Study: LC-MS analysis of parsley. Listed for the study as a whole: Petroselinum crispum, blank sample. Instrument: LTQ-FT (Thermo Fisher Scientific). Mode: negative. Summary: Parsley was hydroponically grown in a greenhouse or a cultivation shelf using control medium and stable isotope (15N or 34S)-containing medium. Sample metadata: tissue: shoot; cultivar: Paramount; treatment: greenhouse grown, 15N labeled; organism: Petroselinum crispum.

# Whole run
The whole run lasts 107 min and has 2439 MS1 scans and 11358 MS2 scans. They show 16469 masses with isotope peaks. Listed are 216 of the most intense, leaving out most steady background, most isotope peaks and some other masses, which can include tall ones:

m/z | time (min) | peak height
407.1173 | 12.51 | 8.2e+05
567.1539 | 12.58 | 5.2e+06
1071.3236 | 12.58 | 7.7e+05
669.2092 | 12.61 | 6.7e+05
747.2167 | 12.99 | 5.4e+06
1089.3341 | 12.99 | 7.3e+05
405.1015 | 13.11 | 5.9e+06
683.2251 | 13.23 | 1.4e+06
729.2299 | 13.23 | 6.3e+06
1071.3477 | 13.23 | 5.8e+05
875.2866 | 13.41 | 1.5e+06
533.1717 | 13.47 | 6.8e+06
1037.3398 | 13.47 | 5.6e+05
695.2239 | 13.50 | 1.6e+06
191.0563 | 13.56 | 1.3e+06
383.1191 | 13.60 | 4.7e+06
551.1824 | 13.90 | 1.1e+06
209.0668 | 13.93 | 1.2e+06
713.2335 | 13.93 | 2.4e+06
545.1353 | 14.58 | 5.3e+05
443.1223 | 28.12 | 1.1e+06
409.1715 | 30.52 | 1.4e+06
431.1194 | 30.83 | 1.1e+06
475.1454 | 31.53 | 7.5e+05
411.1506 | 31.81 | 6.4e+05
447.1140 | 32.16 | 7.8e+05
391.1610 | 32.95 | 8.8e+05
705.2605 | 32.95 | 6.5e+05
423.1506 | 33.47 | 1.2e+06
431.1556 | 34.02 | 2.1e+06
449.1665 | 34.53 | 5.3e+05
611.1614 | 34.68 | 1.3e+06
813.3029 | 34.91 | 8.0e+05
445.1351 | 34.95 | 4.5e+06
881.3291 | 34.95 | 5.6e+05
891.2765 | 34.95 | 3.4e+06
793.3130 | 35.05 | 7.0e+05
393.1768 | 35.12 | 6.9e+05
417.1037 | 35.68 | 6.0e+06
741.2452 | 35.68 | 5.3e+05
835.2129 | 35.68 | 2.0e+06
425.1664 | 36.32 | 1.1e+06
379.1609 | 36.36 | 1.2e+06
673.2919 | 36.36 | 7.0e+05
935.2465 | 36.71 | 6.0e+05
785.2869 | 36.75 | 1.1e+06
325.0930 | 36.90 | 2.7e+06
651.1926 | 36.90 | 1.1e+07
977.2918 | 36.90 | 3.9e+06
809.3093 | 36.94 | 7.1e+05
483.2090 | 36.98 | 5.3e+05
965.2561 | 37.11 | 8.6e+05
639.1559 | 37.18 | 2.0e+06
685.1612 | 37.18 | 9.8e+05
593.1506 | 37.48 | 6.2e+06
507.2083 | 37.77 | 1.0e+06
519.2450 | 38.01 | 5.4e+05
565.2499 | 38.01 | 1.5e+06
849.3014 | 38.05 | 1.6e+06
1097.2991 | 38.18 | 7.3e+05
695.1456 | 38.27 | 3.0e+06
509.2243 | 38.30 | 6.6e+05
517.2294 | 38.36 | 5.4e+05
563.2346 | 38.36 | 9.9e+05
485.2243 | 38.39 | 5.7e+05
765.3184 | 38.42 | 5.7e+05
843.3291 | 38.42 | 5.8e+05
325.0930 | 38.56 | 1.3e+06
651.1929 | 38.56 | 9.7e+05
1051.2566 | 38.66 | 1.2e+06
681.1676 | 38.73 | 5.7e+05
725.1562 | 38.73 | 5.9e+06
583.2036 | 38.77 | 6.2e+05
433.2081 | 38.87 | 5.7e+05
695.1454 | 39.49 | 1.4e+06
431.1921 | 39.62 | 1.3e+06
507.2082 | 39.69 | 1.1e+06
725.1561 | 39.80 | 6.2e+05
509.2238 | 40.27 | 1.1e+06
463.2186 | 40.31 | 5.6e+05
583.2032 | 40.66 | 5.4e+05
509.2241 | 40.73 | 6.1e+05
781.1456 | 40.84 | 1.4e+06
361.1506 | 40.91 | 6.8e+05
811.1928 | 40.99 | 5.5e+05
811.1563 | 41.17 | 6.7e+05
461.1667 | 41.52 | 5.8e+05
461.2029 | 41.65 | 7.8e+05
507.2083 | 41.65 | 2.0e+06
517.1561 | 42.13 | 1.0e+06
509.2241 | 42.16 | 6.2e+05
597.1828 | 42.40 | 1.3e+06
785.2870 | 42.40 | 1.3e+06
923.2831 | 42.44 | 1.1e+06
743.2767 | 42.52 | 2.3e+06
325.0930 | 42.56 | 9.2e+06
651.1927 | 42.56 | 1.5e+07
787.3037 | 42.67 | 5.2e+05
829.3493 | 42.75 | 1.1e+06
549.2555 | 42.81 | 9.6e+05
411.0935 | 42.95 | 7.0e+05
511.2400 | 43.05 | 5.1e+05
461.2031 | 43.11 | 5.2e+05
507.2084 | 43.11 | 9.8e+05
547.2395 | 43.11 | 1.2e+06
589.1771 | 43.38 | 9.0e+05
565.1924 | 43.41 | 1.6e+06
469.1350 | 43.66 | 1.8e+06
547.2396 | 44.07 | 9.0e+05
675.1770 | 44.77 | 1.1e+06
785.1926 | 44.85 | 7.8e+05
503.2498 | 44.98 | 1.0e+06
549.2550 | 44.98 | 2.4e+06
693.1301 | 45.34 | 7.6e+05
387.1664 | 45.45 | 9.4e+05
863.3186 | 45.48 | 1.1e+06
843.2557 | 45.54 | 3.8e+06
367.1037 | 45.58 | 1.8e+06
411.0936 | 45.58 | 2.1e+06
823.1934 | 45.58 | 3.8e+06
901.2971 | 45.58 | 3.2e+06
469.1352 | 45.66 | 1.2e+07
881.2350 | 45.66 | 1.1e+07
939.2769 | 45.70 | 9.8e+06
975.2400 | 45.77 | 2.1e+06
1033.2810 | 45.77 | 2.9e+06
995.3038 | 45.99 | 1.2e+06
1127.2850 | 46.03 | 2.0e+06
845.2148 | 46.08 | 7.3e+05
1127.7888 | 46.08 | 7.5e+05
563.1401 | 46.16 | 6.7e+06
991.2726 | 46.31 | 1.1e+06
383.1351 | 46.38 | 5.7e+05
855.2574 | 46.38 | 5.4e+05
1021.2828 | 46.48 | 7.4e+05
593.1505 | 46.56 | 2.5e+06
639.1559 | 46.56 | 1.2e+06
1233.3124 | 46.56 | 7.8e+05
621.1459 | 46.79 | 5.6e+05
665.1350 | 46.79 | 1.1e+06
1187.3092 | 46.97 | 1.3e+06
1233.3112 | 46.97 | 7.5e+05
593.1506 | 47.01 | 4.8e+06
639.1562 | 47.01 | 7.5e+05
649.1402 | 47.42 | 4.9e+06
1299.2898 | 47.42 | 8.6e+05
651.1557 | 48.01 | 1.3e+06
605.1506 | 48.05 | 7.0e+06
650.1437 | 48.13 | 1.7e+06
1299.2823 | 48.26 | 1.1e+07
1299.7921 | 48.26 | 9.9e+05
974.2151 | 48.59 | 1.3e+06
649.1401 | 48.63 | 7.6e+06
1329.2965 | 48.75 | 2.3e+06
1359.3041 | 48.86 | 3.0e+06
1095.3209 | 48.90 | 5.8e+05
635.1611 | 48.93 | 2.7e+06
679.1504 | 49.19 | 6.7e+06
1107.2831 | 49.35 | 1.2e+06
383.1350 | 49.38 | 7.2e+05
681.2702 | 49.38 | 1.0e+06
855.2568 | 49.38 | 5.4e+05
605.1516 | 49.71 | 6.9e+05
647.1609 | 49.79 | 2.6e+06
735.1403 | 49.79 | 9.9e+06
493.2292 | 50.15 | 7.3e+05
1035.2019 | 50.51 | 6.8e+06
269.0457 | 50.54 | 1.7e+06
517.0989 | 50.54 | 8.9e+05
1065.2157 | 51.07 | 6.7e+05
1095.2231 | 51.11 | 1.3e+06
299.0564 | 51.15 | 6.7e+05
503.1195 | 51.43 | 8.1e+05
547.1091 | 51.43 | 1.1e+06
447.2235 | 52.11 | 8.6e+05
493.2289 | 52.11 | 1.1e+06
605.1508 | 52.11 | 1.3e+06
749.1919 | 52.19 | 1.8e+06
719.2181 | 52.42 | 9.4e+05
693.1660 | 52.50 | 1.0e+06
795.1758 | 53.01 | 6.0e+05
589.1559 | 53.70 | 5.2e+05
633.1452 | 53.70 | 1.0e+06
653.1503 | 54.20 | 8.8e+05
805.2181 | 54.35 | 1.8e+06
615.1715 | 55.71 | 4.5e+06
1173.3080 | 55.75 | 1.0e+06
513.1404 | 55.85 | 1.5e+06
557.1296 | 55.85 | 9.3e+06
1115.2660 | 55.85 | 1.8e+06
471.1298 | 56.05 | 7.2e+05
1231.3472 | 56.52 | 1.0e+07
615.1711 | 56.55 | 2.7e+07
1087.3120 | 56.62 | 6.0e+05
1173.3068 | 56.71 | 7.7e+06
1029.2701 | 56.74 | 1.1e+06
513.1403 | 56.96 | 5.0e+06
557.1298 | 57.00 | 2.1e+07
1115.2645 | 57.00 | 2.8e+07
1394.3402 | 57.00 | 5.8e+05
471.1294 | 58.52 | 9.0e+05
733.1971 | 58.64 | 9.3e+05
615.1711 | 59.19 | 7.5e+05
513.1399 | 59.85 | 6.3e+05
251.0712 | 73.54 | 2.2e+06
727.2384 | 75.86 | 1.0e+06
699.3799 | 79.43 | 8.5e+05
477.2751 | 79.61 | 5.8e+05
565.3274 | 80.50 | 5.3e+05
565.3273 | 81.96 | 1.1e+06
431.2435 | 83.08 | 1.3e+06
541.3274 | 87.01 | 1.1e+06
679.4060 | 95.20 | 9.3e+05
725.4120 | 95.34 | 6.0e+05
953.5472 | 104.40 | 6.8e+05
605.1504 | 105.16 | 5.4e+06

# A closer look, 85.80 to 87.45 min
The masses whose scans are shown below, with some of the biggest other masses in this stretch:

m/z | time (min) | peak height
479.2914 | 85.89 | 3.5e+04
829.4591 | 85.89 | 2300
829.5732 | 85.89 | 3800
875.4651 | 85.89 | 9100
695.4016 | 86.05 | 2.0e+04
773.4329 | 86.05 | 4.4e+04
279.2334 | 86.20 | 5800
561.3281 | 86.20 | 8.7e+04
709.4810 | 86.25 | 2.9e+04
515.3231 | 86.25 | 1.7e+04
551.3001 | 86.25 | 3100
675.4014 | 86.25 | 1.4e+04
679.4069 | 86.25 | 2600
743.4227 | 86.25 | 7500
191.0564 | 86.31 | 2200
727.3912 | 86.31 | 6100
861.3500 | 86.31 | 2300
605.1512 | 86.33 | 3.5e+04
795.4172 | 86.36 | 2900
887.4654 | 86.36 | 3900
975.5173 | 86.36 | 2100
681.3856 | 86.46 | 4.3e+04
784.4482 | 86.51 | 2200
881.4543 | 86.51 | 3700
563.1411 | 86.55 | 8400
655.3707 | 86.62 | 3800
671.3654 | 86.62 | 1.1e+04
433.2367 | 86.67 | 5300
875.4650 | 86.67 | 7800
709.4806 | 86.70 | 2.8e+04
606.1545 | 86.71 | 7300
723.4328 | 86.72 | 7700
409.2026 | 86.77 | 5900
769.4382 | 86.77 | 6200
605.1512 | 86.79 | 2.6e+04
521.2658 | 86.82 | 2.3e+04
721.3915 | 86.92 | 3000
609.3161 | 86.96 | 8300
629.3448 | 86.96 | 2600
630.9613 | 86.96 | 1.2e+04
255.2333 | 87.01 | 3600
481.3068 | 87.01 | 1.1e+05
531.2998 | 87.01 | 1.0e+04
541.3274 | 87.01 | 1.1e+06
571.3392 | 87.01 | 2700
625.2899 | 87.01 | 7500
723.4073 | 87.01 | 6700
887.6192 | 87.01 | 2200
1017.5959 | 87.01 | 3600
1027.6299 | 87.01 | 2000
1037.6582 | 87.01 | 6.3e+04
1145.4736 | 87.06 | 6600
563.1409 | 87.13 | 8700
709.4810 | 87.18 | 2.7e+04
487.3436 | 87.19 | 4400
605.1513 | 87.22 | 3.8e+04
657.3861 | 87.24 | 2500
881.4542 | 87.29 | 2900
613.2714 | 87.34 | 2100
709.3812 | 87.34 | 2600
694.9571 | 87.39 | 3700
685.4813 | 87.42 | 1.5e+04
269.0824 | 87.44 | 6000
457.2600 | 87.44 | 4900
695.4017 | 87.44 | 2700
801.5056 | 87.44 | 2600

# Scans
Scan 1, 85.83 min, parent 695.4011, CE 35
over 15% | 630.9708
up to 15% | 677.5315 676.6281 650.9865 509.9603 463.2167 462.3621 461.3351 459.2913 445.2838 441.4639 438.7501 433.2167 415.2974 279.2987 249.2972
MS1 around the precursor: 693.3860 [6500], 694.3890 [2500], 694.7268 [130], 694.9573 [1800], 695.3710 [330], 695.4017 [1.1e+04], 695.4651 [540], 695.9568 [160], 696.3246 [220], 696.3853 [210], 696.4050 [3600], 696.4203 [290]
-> Best ion formula, uncertain: C37H59O12-. Much of the strong signal is not assigned to this ion.

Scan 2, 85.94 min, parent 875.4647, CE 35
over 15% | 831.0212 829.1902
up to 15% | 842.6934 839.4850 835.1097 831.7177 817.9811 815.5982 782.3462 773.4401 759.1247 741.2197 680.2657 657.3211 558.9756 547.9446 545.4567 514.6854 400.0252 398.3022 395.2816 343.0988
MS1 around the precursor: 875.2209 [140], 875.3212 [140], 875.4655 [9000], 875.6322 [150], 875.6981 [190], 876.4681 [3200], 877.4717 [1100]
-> Best ion formula, uncertain: C43H71O18-. This scan alone may not settle the call. Much of the strong signal is not assigned to this ion.

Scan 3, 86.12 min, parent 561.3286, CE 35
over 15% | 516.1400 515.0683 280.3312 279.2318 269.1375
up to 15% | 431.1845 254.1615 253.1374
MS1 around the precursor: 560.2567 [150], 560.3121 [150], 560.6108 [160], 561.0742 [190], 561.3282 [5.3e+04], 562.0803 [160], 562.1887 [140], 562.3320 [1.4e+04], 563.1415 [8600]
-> Best ion formula, uncertain: C28H49O11-. Another ion of the same compound would help confirm this. Much of the strong signal is not assigned to this ion.

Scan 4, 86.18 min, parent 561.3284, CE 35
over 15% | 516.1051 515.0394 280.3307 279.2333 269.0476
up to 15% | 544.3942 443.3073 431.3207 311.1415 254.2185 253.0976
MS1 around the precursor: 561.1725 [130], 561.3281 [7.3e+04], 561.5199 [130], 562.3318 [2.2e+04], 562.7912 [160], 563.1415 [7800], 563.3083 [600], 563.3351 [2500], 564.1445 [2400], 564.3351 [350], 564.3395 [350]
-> Best ion formula, uncertain: C28H49O11-. Another ion of the same compound would help confirm this. Much of the strong signal is not assigned to this ion.

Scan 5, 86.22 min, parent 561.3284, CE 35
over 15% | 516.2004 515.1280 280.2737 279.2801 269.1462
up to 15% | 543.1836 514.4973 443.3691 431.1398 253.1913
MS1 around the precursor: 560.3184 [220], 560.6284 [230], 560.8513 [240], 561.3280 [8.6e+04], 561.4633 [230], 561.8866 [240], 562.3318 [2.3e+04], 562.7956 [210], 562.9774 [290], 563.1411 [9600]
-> Best ion formula, uncertain: C28H49O11-. Another ion of the same compound would help confirm this. Much of the strong signal is not assigned to this ion.

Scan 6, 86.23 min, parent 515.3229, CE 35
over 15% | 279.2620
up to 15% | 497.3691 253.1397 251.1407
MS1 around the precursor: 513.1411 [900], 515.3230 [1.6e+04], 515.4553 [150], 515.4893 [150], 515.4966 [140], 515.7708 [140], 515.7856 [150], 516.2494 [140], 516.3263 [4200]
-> Appears at about the same time as scan 3, and the two masses fit one molecule, C27H48O9, as [M+HCOO]- there and [M-H]- here. That would make the ion C27H47O9-.

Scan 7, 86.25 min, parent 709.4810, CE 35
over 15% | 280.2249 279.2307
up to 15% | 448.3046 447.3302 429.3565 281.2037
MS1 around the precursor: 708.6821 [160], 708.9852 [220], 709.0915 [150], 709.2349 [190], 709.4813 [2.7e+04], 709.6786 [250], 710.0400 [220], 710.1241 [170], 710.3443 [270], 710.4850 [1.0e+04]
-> Best ion formula, uncertain: C40H70O8P-. This scan alone may not settle the call.

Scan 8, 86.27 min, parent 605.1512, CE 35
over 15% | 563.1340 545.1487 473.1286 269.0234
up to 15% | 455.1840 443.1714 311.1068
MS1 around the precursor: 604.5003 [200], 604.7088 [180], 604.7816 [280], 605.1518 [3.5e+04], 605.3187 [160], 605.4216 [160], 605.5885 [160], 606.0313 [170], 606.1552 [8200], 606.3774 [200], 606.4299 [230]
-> Best ion formula, uncertain: C28H29O15-. This scan alone may not settle the call.
Peak assignments: 473.1286 C20H25O13-; 443.1714 C24H27O8-; 311.1068 C22H15O2-

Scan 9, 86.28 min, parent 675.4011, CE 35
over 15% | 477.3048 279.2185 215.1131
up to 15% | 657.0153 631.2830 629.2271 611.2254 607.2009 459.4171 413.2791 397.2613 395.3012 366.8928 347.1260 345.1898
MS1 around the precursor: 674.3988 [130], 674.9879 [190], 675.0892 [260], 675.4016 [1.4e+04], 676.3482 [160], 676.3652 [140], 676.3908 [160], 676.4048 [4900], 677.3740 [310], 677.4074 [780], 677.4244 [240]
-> Formula candidates: C32H61N4O7P2-, score 0.16.

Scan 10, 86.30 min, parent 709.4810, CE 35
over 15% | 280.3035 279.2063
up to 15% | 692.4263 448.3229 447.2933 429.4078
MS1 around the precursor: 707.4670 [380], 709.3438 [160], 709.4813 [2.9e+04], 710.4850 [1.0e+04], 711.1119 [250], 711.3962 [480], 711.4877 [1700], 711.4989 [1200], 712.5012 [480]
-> Best ion formula, uncertain: C40H70O8P-. This scan alone may not settle the call. Much of the strong signal is not assigned to this ion.

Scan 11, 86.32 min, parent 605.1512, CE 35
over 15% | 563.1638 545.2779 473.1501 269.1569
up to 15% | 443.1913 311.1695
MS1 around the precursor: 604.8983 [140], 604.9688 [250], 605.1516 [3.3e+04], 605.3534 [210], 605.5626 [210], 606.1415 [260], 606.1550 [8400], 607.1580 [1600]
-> Best ion formula, uncertain: C28H29O15-. This scan alone may not settle the call. Much of the strong signal is not assigned to this ion.

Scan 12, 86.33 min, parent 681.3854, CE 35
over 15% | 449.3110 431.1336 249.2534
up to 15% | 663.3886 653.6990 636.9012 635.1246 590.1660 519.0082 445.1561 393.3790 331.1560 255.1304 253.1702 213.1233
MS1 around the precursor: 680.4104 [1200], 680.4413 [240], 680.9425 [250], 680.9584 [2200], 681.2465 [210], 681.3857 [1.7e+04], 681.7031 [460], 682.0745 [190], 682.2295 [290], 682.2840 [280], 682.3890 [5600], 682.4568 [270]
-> Best ion formula, uncertain: C36H57O12-.
Peak assignments: 449.3110 C23H45O8-

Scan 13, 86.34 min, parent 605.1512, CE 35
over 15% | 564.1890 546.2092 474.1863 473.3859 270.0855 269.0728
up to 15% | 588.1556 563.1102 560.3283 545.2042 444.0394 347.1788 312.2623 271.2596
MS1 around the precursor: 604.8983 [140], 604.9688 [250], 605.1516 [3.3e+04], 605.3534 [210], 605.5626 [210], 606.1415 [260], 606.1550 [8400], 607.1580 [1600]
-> Best ion formula, uncertain: C28H29O15-. This scan alone may not settle the call. Much of the strong signal is not assigned to this ion.

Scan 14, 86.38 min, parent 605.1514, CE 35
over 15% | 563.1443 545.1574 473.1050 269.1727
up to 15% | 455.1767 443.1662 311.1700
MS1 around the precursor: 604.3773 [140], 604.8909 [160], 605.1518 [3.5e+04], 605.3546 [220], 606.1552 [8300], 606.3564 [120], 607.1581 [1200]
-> Best ion formula, uncertain: C28H29O15-. This scan alone may not settle the call. Much of the strong signal is not assigned to this ion.

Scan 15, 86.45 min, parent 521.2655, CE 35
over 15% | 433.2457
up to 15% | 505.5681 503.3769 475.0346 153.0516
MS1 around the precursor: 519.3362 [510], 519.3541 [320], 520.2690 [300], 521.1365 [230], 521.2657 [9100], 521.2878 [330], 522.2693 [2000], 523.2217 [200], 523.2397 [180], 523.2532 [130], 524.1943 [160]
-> Formula candidates: C30H37N2O6-, score 0.58. Top candidate: [M-H]- of C30H38N2O6.

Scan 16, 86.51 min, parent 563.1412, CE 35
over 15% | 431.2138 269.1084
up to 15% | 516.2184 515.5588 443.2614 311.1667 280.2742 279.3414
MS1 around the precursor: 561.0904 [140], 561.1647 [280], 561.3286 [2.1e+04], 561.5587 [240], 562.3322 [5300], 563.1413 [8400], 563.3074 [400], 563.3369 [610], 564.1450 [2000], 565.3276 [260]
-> Best ion formula, uncertain: C26H27O14-. This scan alone may not settle the call. Much of the strong signal is not assigned to this ion.

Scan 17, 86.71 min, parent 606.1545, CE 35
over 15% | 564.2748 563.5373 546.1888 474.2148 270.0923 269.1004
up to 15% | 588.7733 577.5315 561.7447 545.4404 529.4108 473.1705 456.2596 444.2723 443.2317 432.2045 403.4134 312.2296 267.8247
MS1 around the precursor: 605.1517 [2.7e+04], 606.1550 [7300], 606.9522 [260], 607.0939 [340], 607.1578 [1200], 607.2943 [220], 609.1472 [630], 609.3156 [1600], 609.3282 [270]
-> Best ion formula, uncertain: C28H29O15-. What was isolated is the M+1 isotope of that ion.

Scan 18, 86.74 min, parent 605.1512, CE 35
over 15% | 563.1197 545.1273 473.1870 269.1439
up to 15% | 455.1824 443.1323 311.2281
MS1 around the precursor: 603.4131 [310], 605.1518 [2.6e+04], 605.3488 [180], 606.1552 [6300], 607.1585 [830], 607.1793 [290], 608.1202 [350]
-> Best ion formula, uncertain: C28H29O15-. This scan alone may not settle the call. Much of the strong signal is not assigned to this ion.

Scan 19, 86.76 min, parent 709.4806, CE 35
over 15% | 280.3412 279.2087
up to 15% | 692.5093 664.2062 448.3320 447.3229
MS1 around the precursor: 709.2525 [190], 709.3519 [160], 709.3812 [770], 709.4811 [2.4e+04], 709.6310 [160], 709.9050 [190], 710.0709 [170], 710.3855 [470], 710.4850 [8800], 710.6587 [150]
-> Formula candidates: C40H70O8P-, score 0.81. Top candidate: [M-H]- of C40H71O8P. Assuming C40H70O8P-: assigned product ions: 447.3229 C24H48O5P-, 279.2087 C14H32O3P-.

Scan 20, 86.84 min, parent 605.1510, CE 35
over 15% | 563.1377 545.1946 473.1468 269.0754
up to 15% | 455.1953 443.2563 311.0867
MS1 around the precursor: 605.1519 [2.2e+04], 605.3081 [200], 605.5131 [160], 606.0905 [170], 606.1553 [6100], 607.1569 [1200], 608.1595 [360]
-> Best ion formula, uncertain: C28H29O15-. This scan alone may not settle the call. Much of the strong signal is not assigned to this ion.

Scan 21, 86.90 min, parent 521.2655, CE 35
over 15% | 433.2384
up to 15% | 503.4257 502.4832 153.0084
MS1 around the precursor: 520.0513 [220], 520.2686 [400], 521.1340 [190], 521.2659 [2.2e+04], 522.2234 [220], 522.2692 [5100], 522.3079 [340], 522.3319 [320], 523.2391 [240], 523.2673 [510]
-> Formula candidates: C22H41N4O8S-, score 0.58. Top candidate: [M-H]- of C22H42N4O8S.

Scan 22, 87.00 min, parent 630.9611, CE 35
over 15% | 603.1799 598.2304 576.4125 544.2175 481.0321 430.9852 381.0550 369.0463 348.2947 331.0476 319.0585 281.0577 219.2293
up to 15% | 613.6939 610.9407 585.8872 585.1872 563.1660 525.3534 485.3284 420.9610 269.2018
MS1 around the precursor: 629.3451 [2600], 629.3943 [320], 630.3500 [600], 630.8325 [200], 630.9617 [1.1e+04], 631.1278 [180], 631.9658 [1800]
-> Formula candidates: C15H13N4O20P2-, score 0.30.

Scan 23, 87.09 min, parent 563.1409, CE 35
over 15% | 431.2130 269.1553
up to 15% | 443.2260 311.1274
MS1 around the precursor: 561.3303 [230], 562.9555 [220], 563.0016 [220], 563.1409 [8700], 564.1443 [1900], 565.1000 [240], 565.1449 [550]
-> Best ion formula, uncertain: C26H27O14-.
Ranked candidates for C26H28O14 [M-H]-: Schaftoside, O=c1cc(-c2ccc(O)cc2)oc2c(C3OCC(O)C(O)C3O)c(O)c(C3OC(CO)C(O)C(O)C3O)c(O)c12: 20%; something else: 80%
Peak assignments: 269.1553 C18H21O2-

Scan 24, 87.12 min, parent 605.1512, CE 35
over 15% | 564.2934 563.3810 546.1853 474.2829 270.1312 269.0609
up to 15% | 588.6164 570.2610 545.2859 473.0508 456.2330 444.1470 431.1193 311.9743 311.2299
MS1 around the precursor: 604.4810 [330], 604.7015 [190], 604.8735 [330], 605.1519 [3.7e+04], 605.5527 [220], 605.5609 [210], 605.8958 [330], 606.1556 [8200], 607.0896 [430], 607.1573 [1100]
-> Best ion formula, uncertain: C28H29O15-.

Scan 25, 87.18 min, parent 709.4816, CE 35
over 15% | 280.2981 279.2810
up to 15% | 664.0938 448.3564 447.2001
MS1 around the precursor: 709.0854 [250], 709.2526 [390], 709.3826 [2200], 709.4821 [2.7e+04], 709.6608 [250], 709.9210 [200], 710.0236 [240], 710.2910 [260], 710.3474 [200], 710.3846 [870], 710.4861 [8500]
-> Best ion formula, uncertain: C40H70O8P-. This scan alone may not settle the call. Much of the strong signal is not assigned to this ion.

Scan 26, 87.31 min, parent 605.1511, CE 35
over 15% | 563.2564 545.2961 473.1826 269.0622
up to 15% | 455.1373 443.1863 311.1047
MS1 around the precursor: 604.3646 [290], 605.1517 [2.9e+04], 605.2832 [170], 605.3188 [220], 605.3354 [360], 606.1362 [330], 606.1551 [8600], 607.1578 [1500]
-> Best ion formula, uncertain: C28H29O15-. This scan alone may not settle the call.

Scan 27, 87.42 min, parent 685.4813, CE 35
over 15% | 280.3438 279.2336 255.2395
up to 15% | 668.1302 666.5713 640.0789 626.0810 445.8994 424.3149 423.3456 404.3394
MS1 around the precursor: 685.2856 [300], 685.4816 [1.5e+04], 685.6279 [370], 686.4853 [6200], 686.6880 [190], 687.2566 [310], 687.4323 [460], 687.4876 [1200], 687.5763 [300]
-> Ion C38H70O8P-, likely [M-H]- of C38H71O8P; structure open.

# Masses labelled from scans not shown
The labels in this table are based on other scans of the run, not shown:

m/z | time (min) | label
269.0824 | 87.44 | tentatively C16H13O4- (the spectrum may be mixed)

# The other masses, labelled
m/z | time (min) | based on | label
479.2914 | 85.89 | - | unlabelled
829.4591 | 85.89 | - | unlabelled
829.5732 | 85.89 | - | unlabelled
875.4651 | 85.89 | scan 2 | tentatively C43H71O18- (the spectrum may be mixed)
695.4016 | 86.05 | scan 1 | tentatively C37H59O12- (the spectrum may be mixed)
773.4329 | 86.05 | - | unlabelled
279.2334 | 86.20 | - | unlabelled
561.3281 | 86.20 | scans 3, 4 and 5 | tentatively C28H49O11- (the spectrum may be mixed), which with 515.3231 and 551.3001 fits [M+HCOO]- of C27H48O9
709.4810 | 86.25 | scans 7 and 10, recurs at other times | tentatively C40H70O8P- (perhaps background, or a peak's tail)
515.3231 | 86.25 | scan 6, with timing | probably [M-H]- of the molecule that gives 561.3281 (tentatively C27H48O9)
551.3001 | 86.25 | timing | probably [M+Cl]- of the molecule that gives 561.3281 (tentatively C27H48O9)
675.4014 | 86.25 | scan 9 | unlabelled
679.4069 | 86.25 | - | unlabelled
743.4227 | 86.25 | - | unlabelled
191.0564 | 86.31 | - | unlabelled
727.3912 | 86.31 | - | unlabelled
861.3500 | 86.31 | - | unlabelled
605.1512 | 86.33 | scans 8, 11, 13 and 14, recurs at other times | tentatively C28H29O15- (perhaps background, or a peak's tail)
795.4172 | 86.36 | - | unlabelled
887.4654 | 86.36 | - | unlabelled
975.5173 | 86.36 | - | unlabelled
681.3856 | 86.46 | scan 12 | tentatively C36H57O12-
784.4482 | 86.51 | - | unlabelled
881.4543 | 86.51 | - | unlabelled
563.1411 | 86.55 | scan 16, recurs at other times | tentatively C26H27O14- (the spectrum may be mixed) (perhaps background, or a peak's tail)
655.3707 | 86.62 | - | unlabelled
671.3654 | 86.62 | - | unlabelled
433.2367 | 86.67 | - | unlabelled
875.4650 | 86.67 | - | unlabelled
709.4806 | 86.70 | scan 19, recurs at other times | unlabelled (perhaps background, or a peak's tail)
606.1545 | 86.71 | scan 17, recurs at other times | perhaps an isotope peak of C28H29O15- (perhaps background, or a peak's tail)
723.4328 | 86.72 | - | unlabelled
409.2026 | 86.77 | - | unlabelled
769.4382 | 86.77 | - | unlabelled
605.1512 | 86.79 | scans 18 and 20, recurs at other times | tentatively C28H29O15- (the spectrum may be mixed) (perhaps background, or a peak's tail)
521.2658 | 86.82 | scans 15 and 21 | unlabelled
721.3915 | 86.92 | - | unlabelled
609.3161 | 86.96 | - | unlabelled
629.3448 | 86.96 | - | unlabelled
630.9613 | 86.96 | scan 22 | unlabelled
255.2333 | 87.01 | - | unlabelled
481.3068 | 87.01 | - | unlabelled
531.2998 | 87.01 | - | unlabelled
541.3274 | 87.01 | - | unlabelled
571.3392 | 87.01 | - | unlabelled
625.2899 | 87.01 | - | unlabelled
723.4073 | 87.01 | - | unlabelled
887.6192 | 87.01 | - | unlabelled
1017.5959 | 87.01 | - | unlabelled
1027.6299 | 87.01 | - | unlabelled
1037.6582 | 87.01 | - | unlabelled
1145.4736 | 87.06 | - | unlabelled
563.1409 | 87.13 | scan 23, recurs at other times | tentatively C26H27O14- (perhaps background, or a peak's tail)
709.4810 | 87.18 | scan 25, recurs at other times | tentatively C40H70O8P- (the spectrum may be mixed) (perhaps background, or a peak's tail)
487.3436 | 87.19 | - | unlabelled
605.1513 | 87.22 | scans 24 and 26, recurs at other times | tentatively C28H29O15- (perhaps background, or a peak's tail)
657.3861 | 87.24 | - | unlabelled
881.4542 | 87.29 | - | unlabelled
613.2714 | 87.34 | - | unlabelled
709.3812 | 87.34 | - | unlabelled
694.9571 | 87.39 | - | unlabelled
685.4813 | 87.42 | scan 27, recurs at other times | probably C38H71O8P [M-H]- (perhaps background, or a peak's tail)
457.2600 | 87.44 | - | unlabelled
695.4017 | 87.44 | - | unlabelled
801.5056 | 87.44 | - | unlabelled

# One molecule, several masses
- At 86.20 min, 3 masses probably come from one molecule, C27H48O9: 561.3281 [M+HCOO]-, 515.3231 [M-H]- and 551.3001 [M+Cl]-.